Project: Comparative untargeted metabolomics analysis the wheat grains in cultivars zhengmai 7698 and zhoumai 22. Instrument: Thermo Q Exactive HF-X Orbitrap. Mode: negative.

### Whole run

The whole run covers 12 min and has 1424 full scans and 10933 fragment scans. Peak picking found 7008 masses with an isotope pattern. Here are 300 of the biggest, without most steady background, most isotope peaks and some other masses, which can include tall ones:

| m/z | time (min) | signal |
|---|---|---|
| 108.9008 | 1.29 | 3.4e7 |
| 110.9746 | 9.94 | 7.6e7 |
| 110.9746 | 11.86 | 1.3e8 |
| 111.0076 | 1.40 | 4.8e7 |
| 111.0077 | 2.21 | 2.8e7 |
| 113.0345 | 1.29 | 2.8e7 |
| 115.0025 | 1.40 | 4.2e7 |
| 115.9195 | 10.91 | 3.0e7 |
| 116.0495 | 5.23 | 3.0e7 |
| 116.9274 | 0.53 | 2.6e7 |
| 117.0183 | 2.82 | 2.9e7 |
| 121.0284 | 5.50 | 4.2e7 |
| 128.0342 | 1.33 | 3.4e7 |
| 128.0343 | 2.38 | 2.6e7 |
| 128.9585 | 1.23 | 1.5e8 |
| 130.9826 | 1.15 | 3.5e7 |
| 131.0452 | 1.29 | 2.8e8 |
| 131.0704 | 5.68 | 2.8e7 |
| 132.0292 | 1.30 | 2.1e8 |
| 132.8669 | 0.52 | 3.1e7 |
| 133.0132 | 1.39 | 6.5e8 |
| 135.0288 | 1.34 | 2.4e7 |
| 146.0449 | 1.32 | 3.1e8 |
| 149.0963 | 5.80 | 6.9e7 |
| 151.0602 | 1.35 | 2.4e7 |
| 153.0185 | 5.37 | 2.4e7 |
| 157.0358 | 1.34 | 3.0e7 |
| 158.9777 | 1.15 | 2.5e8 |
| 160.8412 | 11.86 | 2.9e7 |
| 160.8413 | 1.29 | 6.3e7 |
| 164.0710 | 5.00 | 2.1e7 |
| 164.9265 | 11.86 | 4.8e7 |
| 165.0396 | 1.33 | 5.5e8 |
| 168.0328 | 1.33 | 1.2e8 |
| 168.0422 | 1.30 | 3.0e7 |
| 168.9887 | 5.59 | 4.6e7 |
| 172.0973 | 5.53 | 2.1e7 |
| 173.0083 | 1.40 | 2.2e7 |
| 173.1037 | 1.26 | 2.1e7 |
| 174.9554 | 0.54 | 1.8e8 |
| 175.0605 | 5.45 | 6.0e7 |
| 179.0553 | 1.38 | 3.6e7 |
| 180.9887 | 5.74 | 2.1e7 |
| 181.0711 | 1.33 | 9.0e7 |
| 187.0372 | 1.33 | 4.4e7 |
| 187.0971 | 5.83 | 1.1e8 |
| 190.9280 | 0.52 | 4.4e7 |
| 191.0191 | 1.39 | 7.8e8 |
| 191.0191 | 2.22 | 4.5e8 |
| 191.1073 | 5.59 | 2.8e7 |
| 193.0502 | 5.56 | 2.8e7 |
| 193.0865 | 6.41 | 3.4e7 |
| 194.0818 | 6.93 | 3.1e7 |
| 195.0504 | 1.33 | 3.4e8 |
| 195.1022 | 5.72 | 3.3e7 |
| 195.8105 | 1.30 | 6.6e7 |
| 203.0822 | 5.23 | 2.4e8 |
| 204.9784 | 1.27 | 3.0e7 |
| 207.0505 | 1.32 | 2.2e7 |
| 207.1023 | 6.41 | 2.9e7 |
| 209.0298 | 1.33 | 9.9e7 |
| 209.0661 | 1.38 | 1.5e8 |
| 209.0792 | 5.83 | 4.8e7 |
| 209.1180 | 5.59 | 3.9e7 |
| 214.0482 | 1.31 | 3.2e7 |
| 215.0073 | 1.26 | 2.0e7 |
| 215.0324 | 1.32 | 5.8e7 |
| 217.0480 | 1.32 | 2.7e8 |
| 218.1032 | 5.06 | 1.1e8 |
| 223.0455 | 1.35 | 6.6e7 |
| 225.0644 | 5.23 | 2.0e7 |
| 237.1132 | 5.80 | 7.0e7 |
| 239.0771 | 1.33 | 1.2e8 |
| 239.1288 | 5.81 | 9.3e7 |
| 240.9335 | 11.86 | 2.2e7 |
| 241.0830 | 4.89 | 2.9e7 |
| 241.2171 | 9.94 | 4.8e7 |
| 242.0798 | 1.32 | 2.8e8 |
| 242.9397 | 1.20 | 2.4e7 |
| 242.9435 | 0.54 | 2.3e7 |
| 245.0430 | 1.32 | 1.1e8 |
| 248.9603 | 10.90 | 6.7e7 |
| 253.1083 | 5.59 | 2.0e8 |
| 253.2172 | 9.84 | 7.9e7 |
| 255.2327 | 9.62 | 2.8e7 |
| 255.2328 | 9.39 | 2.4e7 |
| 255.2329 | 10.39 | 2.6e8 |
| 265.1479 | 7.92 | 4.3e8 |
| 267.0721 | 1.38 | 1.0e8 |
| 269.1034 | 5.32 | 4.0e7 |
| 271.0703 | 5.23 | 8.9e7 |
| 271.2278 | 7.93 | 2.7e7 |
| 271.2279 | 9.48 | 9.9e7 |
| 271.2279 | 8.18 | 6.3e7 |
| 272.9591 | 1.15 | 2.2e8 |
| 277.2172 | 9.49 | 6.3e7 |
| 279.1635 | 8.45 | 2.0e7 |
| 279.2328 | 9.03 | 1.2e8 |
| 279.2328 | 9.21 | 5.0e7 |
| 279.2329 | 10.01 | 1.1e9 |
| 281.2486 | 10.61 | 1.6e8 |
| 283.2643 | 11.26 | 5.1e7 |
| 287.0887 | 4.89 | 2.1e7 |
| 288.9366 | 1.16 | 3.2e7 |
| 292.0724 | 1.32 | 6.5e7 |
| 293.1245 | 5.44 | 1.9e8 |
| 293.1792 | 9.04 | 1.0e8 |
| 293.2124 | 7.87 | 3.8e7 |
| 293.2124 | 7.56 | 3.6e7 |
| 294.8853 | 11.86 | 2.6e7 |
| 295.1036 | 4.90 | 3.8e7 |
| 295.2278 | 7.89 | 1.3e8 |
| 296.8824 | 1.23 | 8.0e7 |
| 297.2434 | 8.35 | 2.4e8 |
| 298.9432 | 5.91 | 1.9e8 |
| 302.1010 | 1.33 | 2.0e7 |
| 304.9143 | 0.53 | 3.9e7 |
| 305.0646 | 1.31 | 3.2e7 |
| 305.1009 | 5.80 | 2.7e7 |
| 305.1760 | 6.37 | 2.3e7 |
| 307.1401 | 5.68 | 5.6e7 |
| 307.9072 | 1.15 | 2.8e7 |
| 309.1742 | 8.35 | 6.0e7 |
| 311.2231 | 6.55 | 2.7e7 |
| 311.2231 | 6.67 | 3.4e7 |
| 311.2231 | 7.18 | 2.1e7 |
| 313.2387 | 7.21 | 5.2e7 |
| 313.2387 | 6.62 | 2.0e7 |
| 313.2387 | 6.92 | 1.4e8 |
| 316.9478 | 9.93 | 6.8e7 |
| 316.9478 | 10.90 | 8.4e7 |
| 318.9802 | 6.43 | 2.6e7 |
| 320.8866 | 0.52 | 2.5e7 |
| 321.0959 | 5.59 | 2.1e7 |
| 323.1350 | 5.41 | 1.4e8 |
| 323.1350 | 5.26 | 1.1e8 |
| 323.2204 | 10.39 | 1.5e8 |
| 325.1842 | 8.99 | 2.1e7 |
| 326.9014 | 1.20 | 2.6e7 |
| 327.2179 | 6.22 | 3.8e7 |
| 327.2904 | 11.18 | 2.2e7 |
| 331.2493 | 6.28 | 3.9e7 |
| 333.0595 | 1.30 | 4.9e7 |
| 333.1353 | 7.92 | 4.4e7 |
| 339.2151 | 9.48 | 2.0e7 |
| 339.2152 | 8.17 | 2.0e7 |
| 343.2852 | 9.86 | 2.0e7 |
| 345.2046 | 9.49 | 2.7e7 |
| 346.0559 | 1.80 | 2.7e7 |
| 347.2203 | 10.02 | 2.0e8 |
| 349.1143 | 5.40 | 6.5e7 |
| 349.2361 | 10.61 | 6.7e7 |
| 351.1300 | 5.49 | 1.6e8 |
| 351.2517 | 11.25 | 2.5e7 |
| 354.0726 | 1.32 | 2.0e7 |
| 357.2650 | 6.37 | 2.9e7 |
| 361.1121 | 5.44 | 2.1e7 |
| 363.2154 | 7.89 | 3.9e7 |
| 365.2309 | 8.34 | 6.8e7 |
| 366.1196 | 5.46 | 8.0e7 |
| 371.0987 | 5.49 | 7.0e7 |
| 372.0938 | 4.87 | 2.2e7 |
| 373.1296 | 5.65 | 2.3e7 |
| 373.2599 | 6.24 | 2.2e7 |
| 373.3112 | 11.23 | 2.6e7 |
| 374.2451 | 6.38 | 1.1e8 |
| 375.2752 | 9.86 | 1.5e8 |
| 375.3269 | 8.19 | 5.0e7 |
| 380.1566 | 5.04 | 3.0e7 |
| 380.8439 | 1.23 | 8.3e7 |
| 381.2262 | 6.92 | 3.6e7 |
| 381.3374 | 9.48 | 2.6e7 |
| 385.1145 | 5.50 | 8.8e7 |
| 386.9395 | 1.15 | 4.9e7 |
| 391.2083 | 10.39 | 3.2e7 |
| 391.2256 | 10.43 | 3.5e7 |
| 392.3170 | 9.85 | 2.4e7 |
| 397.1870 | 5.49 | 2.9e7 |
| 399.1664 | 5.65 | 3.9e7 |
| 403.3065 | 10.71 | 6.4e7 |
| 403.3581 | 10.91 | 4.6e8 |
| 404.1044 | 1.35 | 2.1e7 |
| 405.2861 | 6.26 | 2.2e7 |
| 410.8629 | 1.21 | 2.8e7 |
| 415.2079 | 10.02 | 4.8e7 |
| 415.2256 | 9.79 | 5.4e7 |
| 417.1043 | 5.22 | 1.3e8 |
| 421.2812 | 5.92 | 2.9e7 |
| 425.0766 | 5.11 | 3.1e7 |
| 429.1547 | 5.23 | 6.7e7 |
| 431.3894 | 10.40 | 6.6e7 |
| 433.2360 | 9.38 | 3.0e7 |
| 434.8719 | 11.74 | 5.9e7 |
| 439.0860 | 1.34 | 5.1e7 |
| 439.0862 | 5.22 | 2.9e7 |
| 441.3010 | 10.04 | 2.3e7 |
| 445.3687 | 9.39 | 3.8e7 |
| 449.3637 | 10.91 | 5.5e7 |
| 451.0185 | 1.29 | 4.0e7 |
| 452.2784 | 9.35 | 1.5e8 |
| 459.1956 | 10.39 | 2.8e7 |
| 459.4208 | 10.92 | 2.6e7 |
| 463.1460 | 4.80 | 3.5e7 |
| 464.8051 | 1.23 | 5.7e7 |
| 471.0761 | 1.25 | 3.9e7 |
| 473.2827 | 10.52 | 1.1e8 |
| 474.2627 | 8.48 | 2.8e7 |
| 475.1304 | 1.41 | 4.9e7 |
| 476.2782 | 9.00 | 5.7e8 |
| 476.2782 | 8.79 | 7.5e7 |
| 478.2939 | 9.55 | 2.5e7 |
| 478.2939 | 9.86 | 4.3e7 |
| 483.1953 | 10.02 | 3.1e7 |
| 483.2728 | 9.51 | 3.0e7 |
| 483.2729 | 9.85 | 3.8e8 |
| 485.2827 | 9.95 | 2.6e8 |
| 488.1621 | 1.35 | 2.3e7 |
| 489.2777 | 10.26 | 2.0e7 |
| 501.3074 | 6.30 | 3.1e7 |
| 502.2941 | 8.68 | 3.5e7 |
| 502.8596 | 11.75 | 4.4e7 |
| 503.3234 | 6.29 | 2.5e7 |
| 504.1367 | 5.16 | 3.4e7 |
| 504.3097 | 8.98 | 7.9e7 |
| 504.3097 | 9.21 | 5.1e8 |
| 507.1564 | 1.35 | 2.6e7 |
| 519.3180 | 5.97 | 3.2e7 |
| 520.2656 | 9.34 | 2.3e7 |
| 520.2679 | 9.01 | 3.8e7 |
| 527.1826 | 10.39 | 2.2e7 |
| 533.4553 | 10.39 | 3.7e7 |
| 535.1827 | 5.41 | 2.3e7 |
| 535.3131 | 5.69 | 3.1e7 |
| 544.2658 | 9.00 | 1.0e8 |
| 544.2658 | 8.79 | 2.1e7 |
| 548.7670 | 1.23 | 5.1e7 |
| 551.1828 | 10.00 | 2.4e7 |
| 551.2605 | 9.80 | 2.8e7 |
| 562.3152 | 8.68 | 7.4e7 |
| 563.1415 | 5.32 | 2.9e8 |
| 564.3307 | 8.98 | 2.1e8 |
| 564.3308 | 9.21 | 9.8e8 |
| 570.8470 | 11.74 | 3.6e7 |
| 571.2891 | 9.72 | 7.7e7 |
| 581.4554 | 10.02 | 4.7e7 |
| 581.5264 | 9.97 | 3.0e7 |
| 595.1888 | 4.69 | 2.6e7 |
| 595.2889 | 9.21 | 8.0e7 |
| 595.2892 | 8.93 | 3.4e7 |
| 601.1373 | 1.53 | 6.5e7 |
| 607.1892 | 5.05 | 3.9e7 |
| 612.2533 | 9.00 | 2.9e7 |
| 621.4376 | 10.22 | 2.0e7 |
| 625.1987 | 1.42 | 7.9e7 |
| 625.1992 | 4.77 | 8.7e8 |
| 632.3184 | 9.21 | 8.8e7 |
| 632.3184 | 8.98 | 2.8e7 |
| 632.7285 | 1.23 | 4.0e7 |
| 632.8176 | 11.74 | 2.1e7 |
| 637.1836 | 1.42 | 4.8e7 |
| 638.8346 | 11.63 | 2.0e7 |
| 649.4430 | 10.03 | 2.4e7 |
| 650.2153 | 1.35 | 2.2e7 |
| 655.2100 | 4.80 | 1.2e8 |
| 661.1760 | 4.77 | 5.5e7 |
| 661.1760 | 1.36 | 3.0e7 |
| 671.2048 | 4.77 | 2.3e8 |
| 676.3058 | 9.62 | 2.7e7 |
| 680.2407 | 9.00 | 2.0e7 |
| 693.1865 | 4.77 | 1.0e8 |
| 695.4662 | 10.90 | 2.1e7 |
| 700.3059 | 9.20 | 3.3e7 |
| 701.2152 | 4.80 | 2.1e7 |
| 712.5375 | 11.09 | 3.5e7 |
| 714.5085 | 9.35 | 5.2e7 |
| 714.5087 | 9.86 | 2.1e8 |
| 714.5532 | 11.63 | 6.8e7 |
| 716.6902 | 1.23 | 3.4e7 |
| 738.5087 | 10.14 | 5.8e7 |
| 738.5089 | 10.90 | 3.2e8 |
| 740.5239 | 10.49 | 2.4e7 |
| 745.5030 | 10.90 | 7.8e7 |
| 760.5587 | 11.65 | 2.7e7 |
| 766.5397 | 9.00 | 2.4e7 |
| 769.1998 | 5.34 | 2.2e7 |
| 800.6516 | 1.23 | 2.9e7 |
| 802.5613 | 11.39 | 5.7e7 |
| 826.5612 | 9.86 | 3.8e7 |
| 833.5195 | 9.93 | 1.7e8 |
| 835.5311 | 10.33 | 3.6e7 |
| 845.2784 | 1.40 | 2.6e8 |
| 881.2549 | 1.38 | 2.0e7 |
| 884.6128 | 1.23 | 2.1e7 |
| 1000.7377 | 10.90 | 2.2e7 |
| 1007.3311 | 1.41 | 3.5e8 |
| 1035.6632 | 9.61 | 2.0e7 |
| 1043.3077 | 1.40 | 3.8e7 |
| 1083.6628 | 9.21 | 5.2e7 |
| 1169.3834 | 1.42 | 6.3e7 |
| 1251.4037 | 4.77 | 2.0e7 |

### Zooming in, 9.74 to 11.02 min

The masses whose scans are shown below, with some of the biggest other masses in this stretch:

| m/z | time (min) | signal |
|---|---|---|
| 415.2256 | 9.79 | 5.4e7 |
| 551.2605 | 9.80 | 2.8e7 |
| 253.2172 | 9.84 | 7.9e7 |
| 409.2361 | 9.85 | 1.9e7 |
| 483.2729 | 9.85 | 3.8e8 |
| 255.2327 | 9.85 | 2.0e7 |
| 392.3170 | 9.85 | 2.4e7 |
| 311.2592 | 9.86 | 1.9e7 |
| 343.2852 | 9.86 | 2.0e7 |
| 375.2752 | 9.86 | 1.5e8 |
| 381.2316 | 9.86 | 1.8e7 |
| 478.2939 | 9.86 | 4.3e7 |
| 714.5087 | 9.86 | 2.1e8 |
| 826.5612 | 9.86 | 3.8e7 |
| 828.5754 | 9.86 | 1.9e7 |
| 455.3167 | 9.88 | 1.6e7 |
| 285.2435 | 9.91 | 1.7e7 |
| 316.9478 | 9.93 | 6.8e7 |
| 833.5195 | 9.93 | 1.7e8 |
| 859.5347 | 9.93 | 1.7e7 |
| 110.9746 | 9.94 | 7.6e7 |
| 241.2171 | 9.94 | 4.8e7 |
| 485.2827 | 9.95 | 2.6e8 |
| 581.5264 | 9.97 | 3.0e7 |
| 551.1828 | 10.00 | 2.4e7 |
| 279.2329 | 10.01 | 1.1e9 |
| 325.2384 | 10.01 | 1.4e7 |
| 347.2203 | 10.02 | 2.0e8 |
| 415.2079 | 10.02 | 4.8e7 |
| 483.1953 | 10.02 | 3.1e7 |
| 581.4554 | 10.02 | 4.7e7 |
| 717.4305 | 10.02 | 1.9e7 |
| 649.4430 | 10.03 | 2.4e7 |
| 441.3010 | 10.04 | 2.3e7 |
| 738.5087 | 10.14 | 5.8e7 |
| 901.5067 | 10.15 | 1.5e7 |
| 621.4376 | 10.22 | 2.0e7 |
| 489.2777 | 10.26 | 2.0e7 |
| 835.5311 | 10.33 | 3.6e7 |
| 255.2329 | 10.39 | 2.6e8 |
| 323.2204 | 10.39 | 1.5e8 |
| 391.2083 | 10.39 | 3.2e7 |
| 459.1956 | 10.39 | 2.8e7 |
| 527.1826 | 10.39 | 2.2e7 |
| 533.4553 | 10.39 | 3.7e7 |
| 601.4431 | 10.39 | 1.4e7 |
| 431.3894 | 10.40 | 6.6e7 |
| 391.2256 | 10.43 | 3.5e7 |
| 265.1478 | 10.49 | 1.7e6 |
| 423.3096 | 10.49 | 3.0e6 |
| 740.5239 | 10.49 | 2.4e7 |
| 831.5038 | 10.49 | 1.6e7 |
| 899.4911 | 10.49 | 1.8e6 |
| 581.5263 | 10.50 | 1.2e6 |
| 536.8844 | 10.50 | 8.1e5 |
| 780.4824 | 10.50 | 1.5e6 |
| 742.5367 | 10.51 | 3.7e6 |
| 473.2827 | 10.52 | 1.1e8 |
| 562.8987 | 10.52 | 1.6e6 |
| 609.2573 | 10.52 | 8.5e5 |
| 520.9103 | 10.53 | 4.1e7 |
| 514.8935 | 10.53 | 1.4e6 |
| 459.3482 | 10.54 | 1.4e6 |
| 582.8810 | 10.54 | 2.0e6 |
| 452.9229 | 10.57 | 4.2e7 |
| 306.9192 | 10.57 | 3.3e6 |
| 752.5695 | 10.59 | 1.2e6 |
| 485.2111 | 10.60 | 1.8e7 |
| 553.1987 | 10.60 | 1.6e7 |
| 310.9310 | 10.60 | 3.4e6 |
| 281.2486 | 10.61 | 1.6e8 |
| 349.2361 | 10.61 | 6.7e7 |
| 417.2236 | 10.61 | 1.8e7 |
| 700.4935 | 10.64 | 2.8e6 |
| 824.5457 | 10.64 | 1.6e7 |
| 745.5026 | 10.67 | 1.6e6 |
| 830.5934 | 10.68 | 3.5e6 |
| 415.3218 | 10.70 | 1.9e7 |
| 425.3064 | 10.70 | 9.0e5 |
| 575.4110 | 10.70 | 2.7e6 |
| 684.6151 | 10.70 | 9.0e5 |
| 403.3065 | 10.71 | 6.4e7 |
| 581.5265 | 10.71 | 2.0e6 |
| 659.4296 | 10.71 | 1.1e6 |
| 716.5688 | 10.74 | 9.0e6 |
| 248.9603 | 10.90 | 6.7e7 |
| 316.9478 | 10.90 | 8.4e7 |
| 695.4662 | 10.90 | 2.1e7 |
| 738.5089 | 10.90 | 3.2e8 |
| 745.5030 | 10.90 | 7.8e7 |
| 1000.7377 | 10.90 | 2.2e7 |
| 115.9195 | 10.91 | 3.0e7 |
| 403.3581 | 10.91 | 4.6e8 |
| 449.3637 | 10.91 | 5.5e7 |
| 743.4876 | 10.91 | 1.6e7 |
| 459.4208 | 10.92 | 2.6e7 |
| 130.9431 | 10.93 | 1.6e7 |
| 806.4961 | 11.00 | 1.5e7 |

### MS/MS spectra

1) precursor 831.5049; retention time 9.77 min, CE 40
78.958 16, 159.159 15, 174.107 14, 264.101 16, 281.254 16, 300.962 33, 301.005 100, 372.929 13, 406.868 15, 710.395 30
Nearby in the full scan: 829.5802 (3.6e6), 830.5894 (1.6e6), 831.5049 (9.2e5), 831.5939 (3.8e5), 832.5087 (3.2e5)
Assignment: Ion formula probably C43H76O13P-. A better scan would help confirm this.
Peaks:
  78.958 = O3P-
  710.395 = C34H63O13P-•

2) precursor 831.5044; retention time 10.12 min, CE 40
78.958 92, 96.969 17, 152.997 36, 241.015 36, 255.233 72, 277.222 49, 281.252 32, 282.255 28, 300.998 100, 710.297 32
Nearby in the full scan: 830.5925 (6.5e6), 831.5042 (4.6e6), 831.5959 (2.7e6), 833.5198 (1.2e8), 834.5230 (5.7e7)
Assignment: Ion C43H76O13P-, likely [M-H]- of C43H77O13P; structure open.

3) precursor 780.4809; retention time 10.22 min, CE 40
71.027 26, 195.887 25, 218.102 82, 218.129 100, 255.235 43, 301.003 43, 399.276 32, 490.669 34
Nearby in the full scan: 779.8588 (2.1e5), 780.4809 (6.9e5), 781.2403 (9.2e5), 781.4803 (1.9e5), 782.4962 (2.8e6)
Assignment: Ion formula probably C40H72NNaO10P-. This ion alone may not settle the call.
Peaks:
  218.102 = C9H16NO5-

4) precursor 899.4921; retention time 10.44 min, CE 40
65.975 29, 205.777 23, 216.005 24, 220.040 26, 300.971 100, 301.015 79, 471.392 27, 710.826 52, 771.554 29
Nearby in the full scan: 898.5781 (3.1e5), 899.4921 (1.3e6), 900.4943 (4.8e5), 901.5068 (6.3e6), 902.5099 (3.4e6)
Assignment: This mass peaks at the same time as that of scan 2, and the two masses fit one molecule, C43H77O13P, as [M-H]- there and [M-H+HCOONa]- here. A weak lead: PI 34:3, C43H77O13P, [M-H+HCOONa]-. This ion alone may not settle the call.
Peaks:
  300.971 = C8H7NaO9P-

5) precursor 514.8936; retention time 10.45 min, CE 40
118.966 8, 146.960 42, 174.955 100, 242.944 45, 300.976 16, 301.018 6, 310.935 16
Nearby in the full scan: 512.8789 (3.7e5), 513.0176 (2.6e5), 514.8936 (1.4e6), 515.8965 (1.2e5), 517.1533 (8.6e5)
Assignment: Likely inorganic or metal-containing ion. A better scan would help confirm this.

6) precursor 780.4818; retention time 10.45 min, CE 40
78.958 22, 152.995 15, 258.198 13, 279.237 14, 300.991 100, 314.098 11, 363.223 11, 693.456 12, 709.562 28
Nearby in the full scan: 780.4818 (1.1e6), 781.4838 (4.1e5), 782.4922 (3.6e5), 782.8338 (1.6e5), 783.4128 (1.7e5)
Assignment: Ion formula probably C42H71NO10P-.

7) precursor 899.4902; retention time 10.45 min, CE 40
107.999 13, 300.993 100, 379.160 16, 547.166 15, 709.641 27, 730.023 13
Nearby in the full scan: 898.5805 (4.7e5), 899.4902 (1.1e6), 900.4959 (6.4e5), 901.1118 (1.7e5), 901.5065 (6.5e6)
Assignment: This mass peaks at the same time as that of scan 2, and the two masses fit one molecule, C43H77O13P, as [M-H]- there and [M-H+HCOONa]- here. Likely the lipid PI 34:3 (C43H77O13P, [M-H+HCOONa]-). This ion alone may not settle the call.
Peaks:
  300.993 = C5H11NaO11P-

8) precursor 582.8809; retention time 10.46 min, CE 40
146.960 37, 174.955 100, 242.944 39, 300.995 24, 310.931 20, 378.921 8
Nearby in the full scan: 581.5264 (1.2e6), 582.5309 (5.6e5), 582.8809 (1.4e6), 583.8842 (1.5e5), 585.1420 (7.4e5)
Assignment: Likely inorganic or metal-containing ion.

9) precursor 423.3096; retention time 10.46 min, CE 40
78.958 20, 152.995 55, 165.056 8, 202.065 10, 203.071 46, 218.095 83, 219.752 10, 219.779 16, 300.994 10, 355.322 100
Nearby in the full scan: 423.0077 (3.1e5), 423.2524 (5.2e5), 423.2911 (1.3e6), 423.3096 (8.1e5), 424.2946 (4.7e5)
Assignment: Ion formula probably C23H44NaO5-. This ion alone may not settle the call. The spectrum may be mixed.

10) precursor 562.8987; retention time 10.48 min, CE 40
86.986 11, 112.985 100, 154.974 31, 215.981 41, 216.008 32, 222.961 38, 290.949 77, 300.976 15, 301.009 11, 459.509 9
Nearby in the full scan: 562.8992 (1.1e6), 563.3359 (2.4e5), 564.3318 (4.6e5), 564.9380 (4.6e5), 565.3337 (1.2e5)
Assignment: Likely inorganic or metal-containing ion.

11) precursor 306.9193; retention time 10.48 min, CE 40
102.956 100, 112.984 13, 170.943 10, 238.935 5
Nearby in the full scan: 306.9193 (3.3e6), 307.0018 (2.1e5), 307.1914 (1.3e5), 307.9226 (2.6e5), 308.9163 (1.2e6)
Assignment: Likely inorganic or metal-containing ion.

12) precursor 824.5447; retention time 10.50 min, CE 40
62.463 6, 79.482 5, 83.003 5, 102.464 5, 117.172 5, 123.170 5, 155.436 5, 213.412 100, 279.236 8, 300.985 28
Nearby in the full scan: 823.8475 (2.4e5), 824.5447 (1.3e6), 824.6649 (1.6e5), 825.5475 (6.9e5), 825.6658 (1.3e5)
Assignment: Ion formula probably C45H79NO10P-. Some main peaks are unassigned, so the spectrum may be mixed.

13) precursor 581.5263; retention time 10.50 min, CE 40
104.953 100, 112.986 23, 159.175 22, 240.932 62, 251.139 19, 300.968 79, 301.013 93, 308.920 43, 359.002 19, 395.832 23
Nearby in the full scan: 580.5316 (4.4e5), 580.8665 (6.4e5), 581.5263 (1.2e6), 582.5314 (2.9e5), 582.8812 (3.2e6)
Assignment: Likely inorganic or metal-containing ion.

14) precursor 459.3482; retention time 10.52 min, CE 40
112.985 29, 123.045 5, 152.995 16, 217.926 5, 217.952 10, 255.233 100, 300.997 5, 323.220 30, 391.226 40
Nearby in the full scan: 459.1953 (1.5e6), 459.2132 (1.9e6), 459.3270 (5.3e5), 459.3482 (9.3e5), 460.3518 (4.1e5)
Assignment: Ion formula probably C29H47O4-. This ion alone may not settle the call. The spectrum may be mixed.

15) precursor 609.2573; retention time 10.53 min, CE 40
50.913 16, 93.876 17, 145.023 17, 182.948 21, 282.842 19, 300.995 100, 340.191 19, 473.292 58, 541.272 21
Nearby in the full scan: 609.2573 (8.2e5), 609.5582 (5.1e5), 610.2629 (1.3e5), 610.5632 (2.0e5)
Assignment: No confident formula. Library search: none.

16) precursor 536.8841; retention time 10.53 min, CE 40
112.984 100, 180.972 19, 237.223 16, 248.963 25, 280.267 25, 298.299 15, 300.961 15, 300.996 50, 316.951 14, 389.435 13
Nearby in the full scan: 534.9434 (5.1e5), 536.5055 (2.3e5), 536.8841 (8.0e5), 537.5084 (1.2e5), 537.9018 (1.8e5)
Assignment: Likely inorganic or metal-containing ion.

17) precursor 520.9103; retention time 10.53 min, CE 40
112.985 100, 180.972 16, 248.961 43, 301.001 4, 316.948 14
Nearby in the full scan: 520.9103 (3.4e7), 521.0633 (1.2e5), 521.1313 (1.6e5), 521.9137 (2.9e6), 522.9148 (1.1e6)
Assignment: Likely inorganic or metal-containing ion.

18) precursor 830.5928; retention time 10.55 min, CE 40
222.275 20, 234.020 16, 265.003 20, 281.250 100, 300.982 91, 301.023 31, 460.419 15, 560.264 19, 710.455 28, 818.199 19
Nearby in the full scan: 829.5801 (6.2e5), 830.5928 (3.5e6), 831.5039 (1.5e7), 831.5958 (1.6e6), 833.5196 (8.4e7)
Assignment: Ion formula probably C45H85NO10P-.

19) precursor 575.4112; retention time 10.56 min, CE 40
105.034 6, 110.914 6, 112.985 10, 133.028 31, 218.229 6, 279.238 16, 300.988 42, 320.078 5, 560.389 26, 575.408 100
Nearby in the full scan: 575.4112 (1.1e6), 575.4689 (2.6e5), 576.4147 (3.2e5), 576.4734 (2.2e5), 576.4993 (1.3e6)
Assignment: Ion formula probably C38H55O4-. A better scan would help confirm this.

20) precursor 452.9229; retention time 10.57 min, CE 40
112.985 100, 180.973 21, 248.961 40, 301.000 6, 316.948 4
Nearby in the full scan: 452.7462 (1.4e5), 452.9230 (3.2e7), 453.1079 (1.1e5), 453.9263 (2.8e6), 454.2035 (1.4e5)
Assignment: Likely inorganic or metal-containing ion.

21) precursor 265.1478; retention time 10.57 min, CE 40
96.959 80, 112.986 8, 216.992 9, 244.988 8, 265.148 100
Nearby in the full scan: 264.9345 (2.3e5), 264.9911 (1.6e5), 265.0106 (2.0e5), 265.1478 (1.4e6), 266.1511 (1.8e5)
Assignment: Tentative formulas, best first: C12H25O4S- 0.19. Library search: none.

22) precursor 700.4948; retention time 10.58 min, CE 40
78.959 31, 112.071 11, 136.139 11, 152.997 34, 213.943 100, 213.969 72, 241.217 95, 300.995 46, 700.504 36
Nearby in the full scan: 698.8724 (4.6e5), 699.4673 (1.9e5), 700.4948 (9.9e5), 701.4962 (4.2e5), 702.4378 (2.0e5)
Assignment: Ion formula probably C38H71NO8P-. A better scan would help confirm this.

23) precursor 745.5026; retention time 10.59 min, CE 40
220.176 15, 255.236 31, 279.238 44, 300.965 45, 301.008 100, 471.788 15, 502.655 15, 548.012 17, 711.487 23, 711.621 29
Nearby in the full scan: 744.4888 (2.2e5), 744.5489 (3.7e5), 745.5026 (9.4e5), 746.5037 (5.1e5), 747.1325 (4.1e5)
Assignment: The ion is C40H74O10P-. A better scan would help confirm this. Some main peaks are unassigned, so the spectrum may be mixed.

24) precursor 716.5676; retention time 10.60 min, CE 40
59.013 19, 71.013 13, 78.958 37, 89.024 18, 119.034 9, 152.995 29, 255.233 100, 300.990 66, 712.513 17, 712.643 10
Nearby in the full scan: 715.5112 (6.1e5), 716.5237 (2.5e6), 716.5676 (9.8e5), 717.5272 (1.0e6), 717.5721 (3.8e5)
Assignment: Ion formula probably C40H78NO9-. The spectrum may be mixed.

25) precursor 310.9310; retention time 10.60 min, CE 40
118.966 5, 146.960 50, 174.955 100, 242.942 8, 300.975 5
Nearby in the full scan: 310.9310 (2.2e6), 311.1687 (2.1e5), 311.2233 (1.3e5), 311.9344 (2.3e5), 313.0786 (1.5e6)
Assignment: Likely inorganic or metal-containing ion.

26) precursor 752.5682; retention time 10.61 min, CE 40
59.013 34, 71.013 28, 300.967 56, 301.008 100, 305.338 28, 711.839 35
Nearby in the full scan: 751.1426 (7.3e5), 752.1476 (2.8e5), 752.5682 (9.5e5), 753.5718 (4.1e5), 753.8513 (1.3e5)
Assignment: Ion formula probably C43H78NO9-. A better scan would help confirm this. Some main peaks are unassigned, so the spectrum may be mixed.

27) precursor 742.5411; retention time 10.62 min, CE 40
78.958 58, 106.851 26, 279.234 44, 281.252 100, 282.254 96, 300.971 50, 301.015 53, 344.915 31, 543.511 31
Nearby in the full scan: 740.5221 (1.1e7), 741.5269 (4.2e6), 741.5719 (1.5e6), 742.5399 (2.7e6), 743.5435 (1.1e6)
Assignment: Ion formula probably C41H77NO8P-.

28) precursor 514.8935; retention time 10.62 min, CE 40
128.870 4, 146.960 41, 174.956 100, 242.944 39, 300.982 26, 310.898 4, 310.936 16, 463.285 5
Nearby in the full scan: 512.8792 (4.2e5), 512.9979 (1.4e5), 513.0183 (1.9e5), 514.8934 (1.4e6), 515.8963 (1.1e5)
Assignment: Likely inorganic or metal-containing ion. A better scan would help confirm this.

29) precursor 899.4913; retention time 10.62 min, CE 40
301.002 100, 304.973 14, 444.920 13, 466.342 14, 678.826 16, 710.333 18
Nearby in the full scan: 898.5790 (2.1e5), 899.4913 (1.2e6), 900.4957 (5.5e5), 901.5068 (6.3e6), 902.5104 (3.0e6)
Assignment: This mass peaks at the same time as that of scan 2, and together they fit one molecule, C43H77O13P, as [M-H]- there and [M-H+HCOONa]- here. A weak lead: PI 34:3, C43H77O13P, [M-H+HCOONa]-. This ion alone may not settle the call.

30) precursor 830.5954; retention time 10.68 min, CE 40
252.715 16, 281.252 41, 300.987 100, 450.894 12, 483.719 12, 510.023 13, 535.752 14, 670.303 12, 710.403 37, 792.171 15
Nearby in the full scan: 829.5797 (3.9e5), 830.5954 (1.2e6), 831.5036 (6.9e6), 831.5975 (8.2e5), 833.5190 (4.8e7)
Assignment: Ion formula probably C45H85NO10P-. A better scan would help confirm this. Some main peaks are unassigned, so the spectrum may be mixed.

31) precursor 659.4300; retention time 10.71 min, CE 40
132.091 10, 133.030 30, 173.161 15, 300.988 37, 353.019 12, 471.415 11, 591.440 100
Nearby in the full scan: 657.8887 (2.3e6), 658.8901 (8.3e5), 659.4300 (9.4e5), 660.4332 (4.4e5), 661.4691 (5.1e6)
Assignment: Ion C40H60NaO6-, likely [M-H+HCOONa]- of C39H60O4; structure open. This ion alone may not settle the call.
Peaks:
  591.440 = C39H59O4- loss of CHNaO2

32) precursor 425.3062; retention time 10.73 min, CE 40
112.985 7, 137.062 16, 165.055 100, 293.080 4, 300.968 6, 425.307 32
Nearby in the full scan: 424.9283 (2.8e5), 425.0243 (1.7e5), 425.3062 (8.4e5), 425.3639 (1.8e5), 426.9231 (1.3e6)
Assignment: Ion C28H41O3-, likely [M-H]- of C28H42O3; structure open. Likely class: Prenol lipids. A better scan would help confirm this.
Ranked candidates for C28H42O3 [M-H]-:
  CC(C)=CCCC(C)=CCCC(C)=CCCC1(C)CCc2c(C)c(C)c(O)c(O)c2O1 (0.08)
  CC(C)=CCCC(C)=CCCC(C)=CCCC1(C)CCc2c(CO)c(O)cc(C)c2O1 (0.06)
  CC(C)=CCCC(C)=CCCC(C)=CCCC1(C)CCc2cc(O)c(CO)c(C)c2O1 (0.05)
  CC(C)=CCCC(C)=CCCC(C)=CCCC1(C)CC(O)c2cc(O)c(C)c(C)c2O1 (0.04)
  none of these (0.77)
Peaks:
  165.055 = C9H9O3-
  425.307 = precursor

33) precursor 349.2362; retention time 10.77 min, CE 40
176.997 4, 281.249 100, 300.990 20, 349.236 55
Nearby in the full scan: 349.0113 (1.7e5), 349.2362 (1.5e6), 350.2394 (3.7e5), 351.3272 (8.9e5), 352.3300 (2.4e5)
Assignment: Ion formula probably C21H33O4-.

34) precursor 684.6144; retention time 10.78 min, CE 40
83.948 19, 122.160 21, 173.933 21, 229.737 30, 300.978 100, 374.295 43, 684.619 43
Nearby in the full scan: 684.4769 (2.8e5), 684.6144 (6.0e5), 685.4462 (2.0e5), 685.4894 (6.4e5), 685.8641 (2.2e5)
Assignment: Likely inorganic or metal-containing ion.

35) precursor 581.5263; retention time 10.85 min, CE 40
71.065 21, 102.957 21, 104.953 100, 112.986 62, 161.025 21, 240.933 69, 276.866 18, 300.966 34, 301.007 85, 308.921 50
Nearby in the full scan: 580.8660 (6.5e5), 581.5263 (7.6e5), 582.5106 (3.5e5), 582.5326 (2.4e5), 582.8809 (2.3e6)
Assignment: Likely inorganic or metal-containing ion. The spectrum may be mixed.

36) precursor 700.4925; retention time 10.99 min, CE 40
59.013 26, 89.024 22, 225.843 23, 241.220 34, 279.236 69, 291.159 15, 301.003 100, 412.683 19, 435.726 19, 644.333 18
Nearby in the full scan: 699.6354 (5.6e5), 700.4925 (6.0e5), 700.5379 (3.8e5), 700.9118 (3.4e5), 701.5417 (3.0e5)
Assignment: Ion formula probably C38H71NO8P-. A better scan would help confirm this. Some main peaks are unassigned, so the spectrum may be mixed. The spectrum may be mixed.

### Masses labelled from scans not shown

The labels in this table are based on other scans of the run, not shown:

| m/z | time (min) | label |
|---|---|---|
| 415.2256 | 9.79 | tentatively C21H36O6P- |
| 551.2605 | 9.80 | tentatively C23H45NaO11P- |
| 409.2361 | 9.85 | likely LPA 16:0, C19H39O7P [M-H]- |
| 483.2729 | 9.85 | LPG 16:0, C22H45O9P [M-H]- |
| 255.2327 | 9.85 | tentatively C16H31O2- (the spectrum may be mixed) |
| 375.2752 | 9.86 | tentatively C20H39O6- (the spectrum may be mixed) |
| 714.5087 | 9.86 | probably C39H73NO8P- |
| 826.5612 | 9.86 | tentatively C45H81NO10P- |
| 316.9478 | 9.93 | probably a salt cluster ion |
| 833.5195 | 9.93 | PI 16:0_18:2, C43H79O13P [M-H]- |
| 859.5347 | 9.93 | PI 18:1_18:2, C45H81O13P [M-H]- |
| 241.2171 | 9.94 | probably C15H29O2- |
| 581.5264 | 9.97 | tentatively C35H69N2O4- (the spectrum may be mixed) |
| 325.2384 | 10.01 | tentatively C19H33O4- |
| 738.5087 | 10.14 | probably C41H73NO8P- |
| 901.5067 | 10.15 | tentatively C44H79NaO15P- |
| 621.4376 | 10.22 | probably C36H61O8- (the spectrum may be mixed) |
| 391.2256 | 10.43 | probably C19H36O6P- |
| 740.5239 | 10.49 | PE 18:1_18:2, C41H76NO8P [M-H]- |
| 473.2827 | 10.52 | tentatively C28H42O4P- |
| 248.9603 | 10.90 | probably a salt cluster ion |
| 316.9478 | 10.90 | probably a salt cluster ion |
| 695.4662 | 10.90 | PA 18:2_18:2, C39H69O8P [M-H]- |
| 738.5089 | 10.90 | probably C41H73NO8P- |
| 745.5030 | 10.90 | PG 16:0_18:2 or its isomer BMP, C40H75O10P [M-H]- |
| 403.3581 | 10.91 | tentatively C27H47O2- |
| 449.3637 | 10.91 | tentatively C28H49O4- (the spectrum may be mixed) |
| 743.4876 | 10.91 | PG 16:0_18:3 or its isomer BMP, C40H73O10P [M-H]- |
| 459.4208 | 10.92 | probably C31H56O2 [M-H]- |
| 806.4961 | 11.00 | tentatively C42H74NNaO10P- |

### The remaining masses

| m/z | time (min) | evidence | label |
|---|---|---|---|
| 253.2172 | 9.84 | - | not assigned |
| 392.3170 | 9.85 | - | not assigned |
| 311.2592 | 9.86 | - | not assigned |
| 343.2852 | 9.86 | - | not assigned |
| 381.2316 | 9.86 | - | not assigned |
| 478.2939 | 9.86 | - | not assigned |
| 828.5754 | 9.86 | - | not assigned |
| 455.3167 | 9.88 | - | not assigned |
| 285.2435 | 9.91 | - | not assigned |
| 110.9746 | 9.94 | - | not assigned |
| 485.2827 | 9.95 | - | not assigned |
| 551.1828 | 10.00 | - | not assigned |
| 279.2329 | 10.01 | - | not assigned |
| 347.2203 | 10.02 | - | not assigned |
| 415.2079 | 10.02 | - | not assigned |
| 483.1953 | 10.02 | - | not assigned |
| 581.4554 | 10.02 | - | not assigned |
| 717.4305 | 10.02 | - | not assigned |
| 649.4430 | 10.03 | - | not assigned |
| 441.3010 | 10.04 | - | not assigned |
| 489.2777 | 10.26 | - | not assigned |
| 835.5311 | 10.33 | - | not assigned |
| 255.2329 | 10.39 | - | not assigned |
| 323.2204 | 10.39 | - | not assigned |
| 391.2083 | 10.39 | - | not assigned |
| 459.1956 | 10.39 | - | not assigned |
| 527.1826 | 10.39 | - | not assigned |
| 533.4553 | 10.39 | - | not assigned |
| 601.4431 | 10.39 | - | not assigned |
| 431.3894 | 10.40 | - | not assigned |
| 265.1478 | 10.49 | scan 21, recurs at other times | not assigned (perhaps background, or a peak's tail) |
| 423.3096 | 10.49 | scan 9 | tentatively C23H44NaO5- (the spectrum may be mixed) |
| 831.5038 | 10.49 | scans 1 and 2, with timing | probably [M-H]- of the molecule that gives 899.4911 (likely PI 34:3) |
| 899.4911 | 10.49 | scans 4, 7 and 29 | likely PI 34:3, C43H77O13P [M-H+HCOONa]- |
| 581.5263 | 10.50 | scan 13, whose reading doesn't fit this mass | not assigned |
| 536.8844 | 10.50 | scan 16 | probably an inorganic or metal-containing ion |
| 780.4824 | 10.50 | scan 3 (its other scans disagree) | tentatively C40H72NNaO10P- |
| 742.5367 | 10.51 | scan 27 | tentatively C41H77NO8P- |
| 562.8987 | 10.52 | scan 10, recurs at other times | probably an inorganic or metal-containing ion (perhaps background, or a peak's tail) |
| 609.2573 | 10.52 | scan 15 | not assigned |
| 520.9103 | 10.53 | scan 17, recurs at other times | probably an inorganic or metal-containing ion (perhaps background, or a peak's tail) |
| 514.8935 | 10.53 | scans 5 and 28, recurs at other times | probably an inorganic or metal-containing ion (perhaps background, or a peak's tail) |
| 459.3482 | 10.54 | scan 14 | tentatively C29H47O4- (the spectrum may be mixed) |
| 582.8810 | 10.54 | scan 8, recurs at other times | probably an inorganic or metal-containing ion (perhaps background, or a peak's tail) |
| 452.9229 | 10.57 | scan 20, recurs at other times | probably an inorganic or metal-containing ion (perhaps background, or a peak's tail) |
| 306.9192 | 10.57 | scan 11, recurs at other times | probably an inorganic or metal-containing ion (perhaps background, or a peak's tail) |
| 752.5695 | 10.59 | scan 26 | tentatively C43H78NO9- (the spectrum may be mixed) |
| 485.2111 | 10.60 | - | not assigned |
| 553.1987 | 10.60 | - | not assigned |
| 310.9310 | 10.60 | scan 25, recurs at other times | probably an inorganic or metal-containing ion (perhaps background, or a peak's tail) |
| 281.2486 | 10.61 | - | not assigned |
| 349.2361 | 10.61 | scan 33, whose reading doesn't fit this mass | not assigned |
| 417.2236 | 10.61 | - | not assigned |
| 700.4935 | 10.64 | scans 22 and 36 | tentatively C38H71NO8P- |
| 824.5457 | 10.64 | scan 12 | tentatively C45H79NO10P- (the spectrum may be mixed) |
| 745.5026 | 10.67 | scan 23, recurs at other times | probably C40H74O10P- (the spectrum may be mixed) (perhaps background, or a peak's tail) |
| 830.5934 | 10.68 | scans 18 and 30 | tentatively C45H85NO10P- |
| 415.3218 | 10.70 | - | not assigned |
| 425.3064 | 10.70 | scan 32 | probably C28H42O3 [M-H]- |
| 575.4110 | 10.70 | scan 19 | tentatively C38H55O4- |
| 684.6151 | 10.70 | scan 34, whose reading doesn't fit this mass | not assigned |
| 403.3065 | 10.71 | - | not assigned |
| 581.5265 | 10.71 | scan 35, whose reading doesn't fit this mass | not assigned |
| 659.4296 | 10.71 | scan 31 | probably C39H60O4 [M-H+HCOONa]- |
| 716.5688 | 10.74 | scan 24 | tentatively C40H78NO9- (the spectrum may be mixed) |
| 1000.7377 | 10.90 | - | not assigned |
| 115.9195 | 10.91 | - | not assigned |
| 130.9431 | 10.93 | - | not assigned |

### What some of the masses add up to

- At 10.49 min, 2 masses probably come from one molecule, likely PI 34:3 (C43H77O13P): 899.4911 [M-H+HCOONa]- and 831.5038 [M-H]-.